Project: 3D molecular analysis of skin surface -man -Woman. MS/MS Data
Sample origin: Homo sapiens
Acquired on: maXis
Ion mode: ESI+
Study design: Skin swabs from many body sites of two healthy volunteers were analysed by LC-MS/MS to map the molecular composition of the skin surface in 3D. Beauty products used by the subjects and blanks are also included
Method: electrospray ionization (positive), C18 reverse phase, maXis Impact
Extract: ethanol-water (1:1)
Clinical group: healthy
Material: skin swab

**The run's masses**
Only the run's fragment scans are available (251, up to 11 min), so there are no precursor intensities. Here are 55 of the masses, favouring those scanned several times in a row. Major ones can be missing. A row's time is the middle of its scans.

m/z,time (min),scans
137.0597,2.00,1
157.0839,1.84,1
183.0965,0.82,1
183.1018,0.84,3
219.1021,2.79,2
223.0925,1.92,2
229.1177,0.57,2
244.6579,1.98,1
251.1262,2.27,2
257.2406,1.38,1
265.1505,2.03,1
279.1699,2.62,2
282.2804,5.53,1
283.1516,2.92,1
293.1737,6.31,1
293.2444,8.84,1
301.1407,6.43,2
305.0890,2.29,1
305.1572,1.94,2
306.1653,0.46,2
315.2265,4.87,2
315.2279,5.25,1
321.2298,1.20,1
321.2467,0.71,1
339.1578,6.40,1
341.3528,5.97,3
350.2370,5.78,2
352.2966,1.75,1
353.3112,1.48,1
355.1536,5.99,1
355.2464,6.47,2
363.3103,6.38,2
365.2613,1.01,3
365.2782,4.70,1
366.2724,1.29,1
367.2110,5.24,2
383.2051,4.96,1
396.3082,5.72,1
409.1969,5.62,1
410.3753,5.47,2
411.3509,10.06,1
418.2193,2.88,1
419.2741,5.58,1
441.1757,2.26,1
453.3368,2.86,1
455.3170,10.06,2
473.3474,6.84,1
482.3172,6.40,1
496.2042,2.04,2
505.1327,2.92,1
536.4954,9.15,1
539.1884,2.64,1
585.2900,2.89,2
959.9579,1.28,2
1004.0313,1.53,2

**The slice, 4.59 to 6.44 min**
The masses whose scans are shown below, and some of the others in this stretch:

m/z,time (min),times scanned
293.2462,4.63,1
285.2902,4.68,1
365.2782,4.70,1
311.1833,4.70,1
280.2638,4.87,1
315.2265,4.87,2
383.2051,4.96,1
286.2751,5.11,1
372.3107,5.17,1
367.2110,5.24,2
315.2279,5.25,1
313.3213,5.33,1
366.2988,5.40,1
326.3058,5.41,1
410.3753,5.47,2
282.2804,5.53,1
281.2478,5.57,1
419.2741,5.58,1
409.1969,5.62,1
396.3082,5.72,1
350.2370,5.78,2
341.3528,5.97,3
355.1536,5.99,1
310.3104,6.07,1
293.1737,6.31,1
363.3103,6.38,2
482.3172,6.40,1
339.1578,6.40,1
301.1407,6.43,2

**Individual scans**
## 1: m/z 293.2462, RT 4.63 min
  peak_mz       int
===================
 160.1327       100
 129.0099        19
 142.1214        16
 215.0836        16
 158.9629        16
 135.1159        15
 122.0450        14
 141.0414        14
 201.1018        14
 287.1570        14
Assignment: Tentatively Edetol, CC(O)CN(CCN(CC(C)O)CC(C)O)CC(C)O (C14H32N2O4, [M+H]+).

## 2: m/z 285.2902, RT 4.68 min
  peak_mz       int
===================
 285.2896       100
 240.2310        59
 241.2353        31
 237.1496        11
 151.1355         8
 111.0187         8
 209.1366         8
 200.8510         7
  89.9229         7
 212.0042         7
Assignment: Tentative composition C17H37N2O+.

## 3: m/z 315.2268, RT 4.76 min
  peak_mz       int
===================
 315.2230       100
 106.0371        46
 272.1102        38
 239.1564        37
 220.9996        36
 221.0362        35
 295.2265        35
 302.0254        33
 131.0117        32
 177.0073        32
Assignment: Tentative composition C14H32N2NaO4+. Another ion of the same compound would help confirm this. Some main peaks are unassigned, so the spectrum may be mixed.

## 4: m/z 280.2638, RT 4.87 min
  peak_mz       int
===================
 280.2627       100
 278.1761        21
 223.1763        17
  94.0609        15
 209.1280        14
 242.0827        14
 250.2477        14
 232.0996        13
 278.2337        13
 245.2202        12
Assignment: Tentative composition C18H34NO+. Another ion of the same compound would help confirm this. Some main peaks are unassigned, so the spectrum may be mixed.

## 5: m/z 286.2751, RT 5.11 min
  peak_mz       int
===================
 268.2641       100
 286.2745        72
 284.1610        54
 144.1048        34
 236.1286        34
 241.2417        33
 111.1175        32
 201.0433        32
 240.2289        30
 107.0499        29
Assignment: Tentative composition C17H36NO2+. Some main peaks are unassigned, so the spectrum may be mixed.

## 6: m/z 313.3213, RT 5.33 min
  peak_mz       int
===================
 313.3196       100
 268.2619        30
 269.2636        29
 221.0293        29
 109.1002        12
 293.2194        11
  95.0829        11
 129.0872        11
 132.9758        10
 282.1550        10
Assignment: Tentative composition C19H41N2O+. A better scan would help confirm this.

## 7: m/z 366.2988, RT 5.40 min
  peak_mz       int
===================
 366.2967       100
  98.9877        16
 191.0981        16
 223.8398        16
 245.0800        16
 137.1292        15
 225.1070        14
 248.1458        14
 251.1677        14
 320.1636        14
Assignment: Composition C20H41NNaO3+; not identified further. Another ion of the same compound would help confirm this.

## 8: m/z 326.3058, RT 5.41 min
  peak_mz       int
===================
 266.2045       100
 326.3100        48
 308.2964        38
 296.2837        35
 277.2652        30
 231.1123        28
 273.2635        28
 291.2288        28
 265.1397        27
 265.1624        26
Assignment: Tentative composition C20H40NO2+. Some main peaks are unassigned, so the spectrum may be mixed.

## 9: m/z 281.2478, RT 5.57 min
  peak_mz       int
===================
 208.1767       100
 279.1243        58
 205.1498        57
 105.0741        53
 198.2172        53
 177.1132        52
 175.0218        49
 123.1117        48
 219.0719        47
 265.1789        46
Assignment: Tentative composition C18H33O2+. Another ion of the same compound would help confirm this. Some main peaks are unassigned, so the spectrum may be mixed.

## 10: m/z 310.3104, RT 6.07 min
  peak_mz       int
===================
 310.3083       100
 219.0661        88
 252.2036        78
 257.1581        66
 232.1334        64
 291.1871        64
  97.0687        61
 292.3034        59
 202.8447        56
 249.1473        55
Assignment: Tentative composition C20H40NO+. Another ion of the same compound would help confirm this. Some main peaks are unassigned, so the spectrum may be mixed.

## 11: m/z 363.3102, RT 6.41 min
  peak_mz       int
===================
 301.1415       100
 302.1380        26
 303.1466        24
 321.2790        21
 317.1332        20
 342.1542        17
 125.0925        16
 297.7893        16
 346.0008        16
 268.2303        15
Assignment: Tentative composition C20H43O5+. A better scan would help confirm this. Some main peaks are unassigned, so the spectrum may be mixed.

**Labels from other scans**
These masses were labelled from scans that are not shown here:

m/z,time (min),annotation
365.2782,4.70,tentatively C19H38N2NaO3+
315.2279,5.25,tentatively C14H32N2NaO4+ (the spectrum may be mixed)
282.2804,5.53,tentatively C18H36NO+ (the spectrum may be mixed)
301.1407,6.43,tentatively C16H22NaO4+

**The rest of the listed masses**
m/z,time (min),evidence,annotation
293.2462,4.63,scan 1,"tentatively Edetol, C14H32N2O4 [M+H]+, usually a lab contaminant"
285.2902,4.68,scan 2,tentatively C17H37N2O+
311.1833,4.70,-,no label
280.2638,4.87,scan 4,tentatively C18H34NO+ (the spectrum may be mixed)
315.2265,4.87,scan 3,tentatively C14H32N2NaO4+ (the spectrum may be mixed)
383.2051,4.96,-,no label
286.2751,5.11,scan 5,tentatively C17H36NO2+ (the spectrum may be mixed)
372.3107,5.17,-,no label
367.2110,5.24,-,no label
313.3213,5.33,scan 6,tentatively C19H41N2O+
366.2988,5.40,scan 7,probably C20H41NNaO3+
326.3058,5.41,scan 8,tentatively C20H40NO2+ (the spectrum may be mixed)
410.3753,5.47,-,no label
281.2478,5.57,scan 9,tentatively C18H33O2+ (the spectrum may be mixed)
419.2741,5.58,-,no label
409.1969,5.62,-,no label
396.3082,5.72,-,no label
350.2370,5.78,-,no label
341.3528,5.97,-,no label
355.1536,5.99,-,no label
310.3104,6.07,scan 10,tentatively C20H40NO+ (the spectrum may be mixed)
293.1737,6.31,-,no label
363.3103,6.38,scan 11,tentatively C20H43O5+ (the spectrum may be mixed)
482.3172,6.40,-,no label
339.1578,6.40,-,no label